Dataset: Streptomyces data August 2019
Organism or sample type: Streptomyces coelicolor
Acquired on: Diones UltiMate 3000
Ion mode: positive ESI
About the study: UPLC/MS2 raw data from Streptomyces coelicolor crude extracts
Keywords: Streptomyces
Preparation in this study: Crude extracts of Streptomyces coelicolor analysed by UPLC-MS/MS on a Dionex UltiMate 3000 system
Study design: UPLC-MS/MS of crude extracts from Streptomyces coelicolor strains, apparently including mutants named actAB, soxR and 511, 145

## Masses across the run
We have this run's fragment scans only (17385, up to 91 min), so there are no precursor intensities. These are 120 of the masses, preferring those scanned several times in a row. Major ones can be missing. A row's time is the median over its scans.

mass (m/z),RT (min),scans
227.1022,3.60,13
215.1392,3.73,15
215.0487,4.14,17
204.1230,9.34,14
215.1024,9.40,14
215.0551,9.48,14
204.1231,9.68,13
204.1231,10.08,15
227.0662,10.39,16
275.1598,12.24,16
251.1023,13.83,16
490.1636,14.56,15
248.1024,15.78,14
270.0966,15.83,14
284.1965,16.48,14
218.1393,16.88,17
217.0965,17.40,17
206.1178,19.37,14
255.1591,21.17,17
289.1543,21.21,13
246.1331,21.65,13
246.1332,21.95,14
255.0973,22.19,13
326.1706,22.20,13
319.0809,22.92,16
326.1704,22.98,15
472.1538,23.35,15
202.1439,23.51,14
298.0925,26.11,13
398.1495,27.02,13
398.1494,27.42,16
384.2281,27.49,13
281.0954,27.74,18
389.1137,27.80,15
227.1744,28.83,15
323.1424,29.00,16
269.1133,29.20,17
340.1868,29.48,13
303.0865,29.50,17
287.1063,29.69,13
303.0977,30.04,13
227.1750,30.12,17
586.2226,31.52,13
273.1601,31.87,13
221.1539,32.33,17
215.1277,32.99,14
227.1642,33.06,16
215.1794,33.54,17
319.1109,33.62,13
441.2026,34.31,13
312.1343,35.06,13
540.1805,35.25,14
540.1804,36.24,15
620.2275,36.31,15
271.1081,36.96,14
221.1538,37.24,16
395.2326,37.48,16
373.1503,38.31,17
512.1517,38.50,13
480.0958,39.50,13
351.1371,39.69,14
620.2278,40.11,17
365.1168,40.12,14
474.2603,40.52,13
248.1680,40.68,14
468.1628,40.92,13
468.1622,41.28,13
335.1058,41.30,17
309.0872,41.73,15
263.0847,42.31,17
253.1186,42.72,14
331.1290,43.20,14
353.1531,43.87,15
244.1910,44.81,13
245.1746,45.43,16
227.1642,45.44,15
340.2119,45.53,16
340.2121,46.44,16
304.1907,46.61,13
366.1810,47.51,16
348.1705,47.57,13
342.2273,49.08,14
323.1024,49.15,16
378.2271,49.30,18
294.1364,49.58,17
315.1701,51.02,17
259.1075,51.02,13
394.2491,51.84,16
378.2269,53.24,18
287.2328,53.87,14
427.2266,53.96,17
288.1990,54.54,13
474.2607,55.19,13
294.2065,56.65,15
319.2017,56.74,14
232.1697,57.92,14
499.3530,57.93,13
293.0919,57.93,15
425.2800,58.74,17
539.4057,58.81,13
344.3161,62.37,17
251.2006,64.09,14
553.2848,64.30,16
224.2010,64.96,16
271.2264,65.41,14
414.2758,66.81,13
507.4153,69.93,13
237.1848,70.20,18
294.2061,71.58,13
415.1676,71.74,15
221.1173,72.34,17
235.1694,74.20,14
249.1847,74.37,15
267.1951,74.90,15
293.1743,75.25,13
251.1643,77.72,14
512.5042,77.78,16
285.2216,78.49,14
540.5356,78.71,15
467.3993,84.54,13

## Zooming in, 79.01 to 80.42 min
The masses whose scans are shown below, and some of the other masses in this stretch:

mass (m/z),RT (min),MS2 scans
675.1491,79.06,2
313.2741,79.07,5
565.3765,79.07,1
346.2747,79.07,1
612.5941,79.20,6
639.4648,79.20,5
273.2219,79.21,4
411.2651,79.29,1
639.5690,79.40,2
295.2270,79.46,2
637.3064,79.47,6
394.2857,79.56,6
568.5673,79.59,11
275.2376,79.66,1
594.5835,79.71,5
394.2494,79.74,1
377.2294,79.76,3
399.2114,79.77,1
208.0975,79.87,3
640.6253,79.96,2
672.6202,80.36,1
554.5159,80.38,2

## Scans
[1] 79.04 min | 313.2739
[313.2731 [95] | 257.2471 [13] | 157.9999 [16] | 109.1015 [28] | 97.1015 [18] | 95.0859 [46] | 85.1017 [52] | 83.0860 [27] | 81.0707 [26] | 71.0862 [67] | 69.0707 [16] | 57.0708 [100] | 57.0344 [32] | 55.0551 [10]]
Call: Composition C19H37O3+; not identified further. (p = 1.00). Class: Glycerolipids.
Peaks:
- 55.0551: C4H7+
- 57.0344: C3H5O+
- 57.0708: C4H9+
- 69.0707: C5H9+
- 71.0862: C5H11+
- 81.0707: C6H9+
- 83.0860: C6H11+
- 85.1017: C6H13+
- 95.0859: C7H11+
- 97.1015: C7H13+
- 109.1015: C8H13+
- 257.2471: C16H33O2+ (loss of C3H4O)
- 313.2731: C19H37O3+ precursor

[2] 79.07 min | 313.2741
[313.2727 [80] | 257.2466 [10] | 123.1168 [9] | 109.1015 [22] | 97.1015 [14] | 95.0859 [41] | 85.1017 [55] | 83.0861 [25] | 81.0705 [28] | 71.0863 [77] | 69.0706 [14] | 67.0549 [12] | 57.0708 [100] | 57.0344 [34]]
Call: Composition C19H37O3+; not identified further. (p = 1.00). Class: Glycerolipids.
Peaks:
- 57.0344: C3H5O+
- 57.0708: C4H9+
- 67.0549: C5H7+
- 69.0706: C5H9+
- 71.0863: C5H11+
- 81.0705: C6H9+
- 83.0861: C6H11+
- 85.1017: C6H13+
- 95.0859: C7H11+
- 97.1015: C7H13+
- 109.1015: C8H13+
- 123.1168: C9H15+
- 257.2466: C16H33O2+ (loss of C3H4O)
- 313.2727: C19H37O3+ precursor

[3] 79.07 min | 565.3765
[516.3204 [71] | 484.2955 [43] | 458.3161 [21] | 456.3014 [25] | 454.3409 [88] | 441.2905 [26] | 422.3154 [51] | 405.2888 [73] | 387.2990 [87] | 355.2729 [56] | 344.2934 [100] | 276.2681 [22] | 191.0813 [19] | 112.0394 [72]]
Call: Small ions: 112.0394 C5H6NO2+.

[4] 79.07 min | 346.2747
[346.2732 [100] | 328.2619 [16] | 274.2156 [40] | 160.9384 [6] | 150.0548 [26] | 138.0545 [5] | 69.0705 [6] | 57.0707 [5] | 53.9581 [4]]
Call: [M+H]+ of C22H35NO2; probably 4-[[(E)-pentadec-4-enyl]amino]benzoic acid, CCCCCCCCCCC=CCCCNc1ccc(C(=O)O)cc1 or a near isomer. (p = 0.81). Class: Benzene and substituted derivatives.
Peaks:
- 57.0707: C4H9+
- 69.0705: C5H9+
- 138.0545: C7H8NO2+
- 150.0548: C8H8NO2+
- 274.2156: C18H28NO+ (loss of C4H8O)
- 328.2619: C22H34NO+ (loss of H2O)
- 346.2732: C22H36NO2+ precursor

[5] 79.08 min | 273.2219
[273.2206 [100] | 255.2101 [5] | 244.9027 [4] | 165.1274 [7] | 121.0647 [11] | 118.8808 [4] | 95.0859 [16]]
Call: Composition C19H29O+; not identified further. (p = 1.00).
Peaks:
- 95.0859: C7H11+
- 121.0647: C8H9O+
- 165.1274: C11H17O+
- 255.2101: C19H27+ (loss of H2O)
- 273.2206: C19H29O+ precursor

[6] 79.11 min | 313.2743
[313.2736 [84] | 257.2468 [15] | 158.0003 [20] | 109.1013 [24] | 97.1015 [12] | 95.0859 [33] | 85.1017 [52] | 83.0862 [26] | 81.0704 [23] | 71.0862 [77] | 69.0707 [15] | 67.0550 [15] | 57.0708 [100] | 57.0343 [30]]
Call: Composition C19H37O3+; not identified further. (p = 1.00). Class: Glycerolipids.
Peaks:
- 57.0343: C3H5O+
- 57.0708: C4H9+
- 67.0550: C5H7+
- 69.0707: C5H9+
- 71.0862: C5H11+
- 81.0704: C6H9+
- 83.0862: C6H11+
- 85.1017: C6H13+
- 95.0859: C7H11+
- 97.1015: C7H13+
- 109.1013: C8H13+
- 257.2468: C16H33O2+ (loss of C3H4O)
- 313.2736: C19H37O3+ precursor

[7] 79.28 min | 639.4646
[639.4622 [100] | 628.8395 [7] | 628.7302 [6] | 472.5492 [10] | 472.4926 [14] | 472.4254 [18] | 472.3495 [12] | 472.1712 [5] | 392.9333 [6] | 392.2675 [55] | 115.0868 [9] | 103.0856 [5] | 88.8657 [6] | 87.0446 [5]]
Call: Small ions: 115.0868 C5H11N2O+, 103.0856 C4H11N2O+, 87.0446 C4H7O2+.

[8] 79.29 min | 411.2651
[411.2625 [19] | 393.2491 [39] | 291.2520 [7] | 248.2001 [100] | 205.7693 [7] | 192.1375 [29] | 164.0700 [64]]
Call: Best ion formula, uncertain: C25H35N2O3+. (p = 0.82).
Peaks:
- 164.0700: C9H10NO2+
- 192.1375: C12H18NO+
- 248.2001: C16H26NO+
- 411.2625: C25H35N2O3+ precursor
Chance of each structure for C25H34N2O3 [M+H]+:
- CCOCC1(CCc2ccccc2)CCN(Cc2ccc(NC(=O)OC)cc2)CC1: 16%
- 4,7-dibenzyl-5,6-dihydroxy-1,3-dipropyl-1,3-diazepan-2-one, CCCN1C(=O)N(CCC)C(Cc2ccccc2)C(O)C(O)C1Cc1ccccc1: 4%
- none of these: 80%

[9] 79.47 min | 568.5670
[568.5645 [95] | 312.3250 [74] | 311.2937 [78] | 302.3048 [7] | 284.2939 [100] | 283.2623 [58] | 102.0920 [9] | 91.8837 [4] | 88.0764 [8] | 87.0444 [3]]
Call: Composition C36H74NO3+; not identified further. (p = 0.99). Class: Fatty Acyls.
Peaks:
- 283.2623: C18H35O2+
- 284.2939: C18H38NO+
- 302.3048: C18H40NO2+
- 311.2937: C20H39O2+
- 312.3250: C20H42NO+
- 568.5645: C36H74NO3+ precursor

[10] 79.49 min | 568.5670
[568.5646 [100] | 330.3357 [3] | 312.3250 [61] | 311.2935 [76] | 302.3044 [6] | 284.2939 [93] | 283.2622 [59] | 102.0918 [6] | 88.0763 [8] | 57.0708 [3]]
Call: Composition C36H74NO3+; not identified further. (p = 0.99). Class: Fatty Acyls.
Peaks:
- 283.2622: C18H35O2+
- 284.2939: C18H38NO+
- 302.3044: C18H40NO2+
- 311.2935: C20H39O2+
- 312.3250: C20H42NO+
- 568.5646: C36H74NO3+ precursor

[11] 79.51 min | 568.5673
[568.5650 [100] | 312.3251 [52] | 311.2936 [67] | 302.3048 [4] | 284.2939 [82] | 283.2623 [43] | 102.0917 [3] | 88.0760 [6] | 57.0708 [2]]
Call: Composition C36H74NO3+; not identified further. (p = 0.99). Class: Fatty Acyls.
Peaks:
- 283.2623: C18H35O2+
- 284.2939: C18H38NO+
- 302.3048: C18H40NO2+
- 311.2936: C20H39O2+
- 312.3251: C20H42NO+
- 568.5650: C36H74NO3+ precursor

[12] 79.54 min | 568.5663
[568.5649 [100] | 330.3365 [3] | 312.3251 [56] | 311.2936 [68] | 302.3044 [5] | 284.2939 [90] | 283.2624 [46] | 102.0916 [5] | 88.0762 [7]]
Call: Composition C36H74NO3+; not identified further. (p = 0.99). Class: Fatty Acyls.
Peaks:
- 283.2624: C18H35O2+
- 284.2939: C18H38NO+
- 302.3044: C18H40NO2+
- 311.2936: C20H39O2+
- 312.3251: C20H42NO+
- 568.5649: C36H74NO3+ precursor

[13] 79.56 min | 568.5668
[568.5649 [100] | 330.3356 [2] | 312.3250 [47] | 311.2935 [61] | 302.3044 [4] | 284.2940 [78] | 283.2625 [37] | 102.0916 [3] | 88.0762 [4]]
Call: Composition C36H74NO3+; not identified further. (p = 0.99). Class: Fatty Acyls.
Peaks:
- 283.2625: C18H35O2+
- 284.2940: C18H38NO+
- 302.3044: C18H40NO2+
- 311.2935: C20H39O2+
- 312.3250: C20H42NO+
- 568.5649: C36H74NO3+ precursor

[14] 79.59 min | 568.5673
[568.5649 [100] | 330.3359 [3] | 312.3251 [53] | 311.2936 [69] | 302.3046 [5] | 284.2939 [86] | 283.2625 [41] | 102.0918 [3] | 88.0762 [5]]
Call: Composition C36H74NO3+; not identified further. (p = 0.99). Class: Fatty Acyls.
Peaks:
- 283.2625: C18H35O2+
- 284.2939: C18H38NO+
- 302.3046: C18H40NO2+
- 311.2936: C20H39O2+
- 312.3251: C20H42NO+
- 568.5649: C36H74NO3+ precursor

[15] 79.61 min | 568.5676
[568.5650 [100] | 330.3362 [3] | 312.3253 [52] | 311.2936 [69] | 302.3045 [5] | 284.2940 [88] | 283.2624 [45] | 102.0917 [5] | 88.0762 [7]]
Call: Composition C36H74NO3+; not identified further. (p = 0.99). Class: Fatty Acyls.
Peaks:
- 283.2624: C18H35O2+
- 284.2940: C18H38NO+
- 302.3045: C18H40NO2+
- 311.2936: C20H39O2+
- 312.3253: C20H42NO+
- 568.5650: C36H74NO3+ precursor

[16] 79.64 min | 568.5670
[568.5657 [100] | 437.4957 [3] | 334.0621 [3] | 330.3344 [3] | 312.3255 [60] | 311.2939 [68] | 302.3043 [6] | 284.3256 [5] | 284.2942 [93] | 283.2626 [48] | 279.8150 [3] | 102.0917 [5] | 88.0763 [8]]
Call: Composition C36H74NO3+; not identified further. (p = 0.99). Class: Fatty Acyls.
Peaks:
- 283.2626: C18H35O2+
- 284.2942: C18H38NO+
- 302.3043: C18H40NO2+
- 311.2939: C20H39O2+
- 312.3255: C20H42NO+
- 568.5657: C36H74NO3+ precursor

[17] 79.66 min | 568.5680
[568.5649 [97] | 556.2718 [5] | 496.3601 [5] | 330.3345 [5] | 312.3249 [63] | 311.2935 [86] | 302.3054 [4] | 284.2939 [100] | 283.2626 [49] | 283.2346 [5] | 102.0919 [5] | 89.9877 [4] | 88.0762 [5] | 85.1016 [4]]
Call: Composition C36H74NO3+; not identified further. (p = 0.99). Class: Fatty Acyls.
Peaks:
- 283.2626: C18H35O2+
- 284.2939: C18H38NO+
- 302.3054: C18H40NO2+
- 311.2935: C20H39O2+
- 312.3249: C20H42NO+
- 330.3345: C20H44NO2+
- 568.5649: C36H74NO3+ precursor

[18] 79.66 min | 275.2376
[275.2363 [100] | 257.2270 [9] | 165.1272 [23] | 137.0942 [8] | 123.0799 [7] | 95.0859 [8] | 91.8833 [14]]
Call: Composition C19H31O+; not identified further. (p = 0.97).
Peaks:
- 95.0859: C7H11+
- 123.0799: C8H11O+
- 165.1272: C11H17O+
- 257.2270: C19H29+ (loss of H2O)
- 275.2363: C19H31O+ precursor
Chance of each structure for C19H30O [M+H]+:
- CC12CCCC1C1CCC3C(=O)CCCC3(C)C1CC2: 16%
- CC12CCCC1C1CCC3CC(=O)CCC3(C)C1CC2: 12%
- CC12CCCC1C1CCC3CCC(=O)CC3(C)C1CC2: 7%
- none of these: 65%

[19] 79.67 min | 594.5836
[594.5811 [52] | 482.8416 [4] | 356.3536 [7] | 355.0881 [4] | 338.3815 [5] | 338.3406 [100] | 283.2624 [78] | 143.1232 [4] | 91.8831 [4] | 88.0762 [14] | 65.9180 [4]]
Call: Composition C38H76NO3+; not identified further. (p = 0.98).
Peaks:
- 88.0762: C4H10NO+
- 283.2624: C18H35O2+
- 338.3406: C22H44NO+
- 356.3536: C22H46NO2+
- 594.5811: C38H76NO3+ precursor

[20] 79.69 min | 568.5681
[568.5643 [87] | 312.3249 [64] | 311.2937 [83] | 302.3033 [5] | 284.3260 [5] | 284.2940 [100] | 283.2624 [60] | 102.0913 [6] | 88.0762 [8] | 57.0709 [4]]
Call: Composition C36H74NO3+; not identified further. (p = 0.99). Class: Fatty Acyls.
Peaks:
- 57.0709: C4H9+
- 283.2624: C18H35O2+
- 284.2940: C18H38NO+
- 302.3033: C18H40NO2+
- 311.2937: C20H39O2+
- 312.3249: C20H42NO+
- 568.5643: C36H74NO3+ precursor

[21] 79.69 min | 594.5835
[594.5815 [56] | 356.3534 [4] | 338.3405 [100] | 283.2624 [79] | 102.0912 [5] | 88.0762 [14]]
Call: Composition C38H76NO3+; not identified further. (p = 0.98).
Peaks:
- 88.0762: C4H10NO+
- 102.0912: C5H12NO+
- 283.2624: C18H35O2+
- 338.3405: C22H44NO+
- 356.3534: C22H46NO2+
- 594.5815: C38H76NO3+ precursor

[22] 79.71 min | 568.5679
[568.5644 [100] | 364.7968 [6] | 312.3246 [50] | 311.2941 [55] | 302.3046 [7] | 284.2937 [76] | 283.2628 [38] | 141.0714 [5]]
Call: Composition C36H74NO3+; not identified further. (p = 0.99). Class: Fatty Acyls.
Peaks:
- 283.2628: C18H35O2+
- 284.2937: C18H38NO+
- 302.3046: C18H40NO2+
- 311.2941: C20H39O2+
- 312.3246: C20H42NO+
- 568.5644: C36H74NO3+ precursor

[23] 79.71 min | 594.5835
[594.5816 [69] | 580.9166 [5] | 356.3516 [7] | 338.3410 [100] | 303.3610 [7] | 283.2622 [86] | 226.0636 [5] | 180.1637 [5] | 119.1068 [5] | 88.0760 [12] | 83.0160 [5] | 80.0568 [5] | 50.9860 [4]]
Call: Composition C38H76NO3+; not identified further. (p = 0.98).
Peaks:
- 88.0760: C4H10NO+
- 119.1068: C6H15O2+
- 283.2622: C18H35O2+
- 338.3410: C22H44NO+
- 356.3516: C22H46NO2+
- 594.5816: C38H76NO3+ precursor

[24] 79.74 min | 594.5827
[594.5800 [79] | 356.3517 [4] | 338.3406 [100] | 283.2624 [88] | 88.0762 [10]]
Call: Composition C38H76NO3+; not identified further. (p = 0.98).
Peaks:
- 88.0762: C4H10NO+
- 283.2624: C18H35O2+
- 338.3406: C22H44NO+
- 594.5800: C38H76NO3+ precursor

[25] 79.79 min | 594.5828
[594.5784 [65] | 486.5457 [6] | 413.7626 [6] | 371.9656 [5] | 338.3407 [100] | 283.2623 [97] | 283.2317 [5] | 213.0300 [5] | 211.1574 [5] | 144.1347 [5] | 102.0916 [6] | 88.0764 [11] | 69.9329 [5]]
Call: Composition C38H76NO3+; not identified further. (p = 0.98).
Peaks:
- 88.0764: C4H10NO+
- 102.0916: C5H12NO+
- 283.2623: C18H35O2+
- 338.3407: C22H44NO+
- 594.5784: C38H76NO3+ precursor

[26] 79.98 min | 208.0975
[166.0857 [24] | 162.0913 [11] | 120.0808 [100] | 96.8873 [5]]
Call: [M+H]+ of C11H13NO3; probably N-acetylphenylalanine, CC(=O)NC(Cc1ccccc1)C(=O)O or a near isomer. (p = 0.75). Class: Carboxylic acids and derivatives.
Peaks:
- 120.0808: C8H10N+ (loss of C3H4O3)
- 162.0913: C10H12NO+ (loss of CH2O2)
- 166.0857: C9H12NO2+ (loss of C2H2O)
Chance of each structure for C11H13NO3 [M+H]+:
- N-acetylphenylalanine, CC(=O)NC(Cc1ccccc1)C(=O)O: 46%
- none of these: 54%

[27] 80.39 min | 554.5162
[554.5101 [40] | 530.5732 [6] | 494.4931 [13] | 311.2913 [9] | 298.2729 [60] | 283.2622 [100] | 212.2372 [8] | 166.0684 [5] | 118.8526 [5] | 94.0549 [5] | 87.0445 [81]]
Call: C34H68NO4+; most likely C34H67NO4 as [M+H]+. No structure assigned. (p = 0.78). Class: Fatty Acyls.
Peaks:
- 87.0445: C4H7O2+
- 212.2372: C14H30N+
- 283.2622: C18H35O2+
- 298.2729: C18H36NO2+
- 311.2913: C20H39O2+
- 494.4931: C32H64NO2+ (loss of C2H4O2)
- 554.5101: C34H68NO4+ precursor
Chance of each structure for C34H67NO4 [M+H]+:
- CCCCCCCCCCCCCCCC(=O)OCCN(CCCCCCCCCCCC)CCOC(C)=O (in silico): 12%
- none of these: 88%

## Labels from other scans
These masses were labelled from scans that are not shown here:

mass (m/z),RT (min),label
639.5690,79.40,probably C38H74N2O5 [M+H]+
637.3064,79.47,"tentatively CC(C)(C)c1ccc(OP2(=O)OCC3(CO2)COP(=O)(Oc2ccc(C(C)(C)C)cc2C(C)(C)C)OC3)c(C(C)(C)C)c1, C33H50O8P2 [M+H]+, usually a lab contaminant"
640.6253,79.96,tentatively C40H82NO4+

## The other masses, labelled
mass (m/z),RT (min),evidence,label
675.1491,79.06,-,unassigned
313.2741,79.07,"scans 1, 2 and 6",C19H37O3+
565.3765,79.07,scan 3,unassigned
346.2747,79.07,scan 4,"likely 4-[[(E)-pentadec-4-enyl]amino]benzoic acid or an isomer, C22H35NO2 [M+H]+"
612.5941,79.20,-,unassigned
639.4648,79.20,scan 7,unassigned
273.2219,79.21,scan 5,C19H29O+
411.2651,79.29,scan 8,tentatively C25H35N2O3+
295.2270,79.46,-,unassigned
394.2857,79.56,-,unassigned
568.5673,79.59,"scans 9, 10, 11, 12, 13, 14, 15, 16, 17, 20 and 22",C36H74NO3+
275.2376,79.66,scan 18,C19H31O+
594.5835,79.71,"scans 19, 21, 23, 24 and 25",C38H76NO3+
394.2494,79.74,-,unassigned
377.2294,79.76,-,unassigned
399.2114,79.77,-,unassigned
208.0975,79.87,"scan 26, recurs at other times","likely N-acetylphenylalanine or an isomer, C11H13NO3 [M+H]+ (perhaps background, or a peak's tail)"
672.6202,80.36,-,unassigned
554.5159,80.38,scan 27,probably C34H67NO4 [M+H]+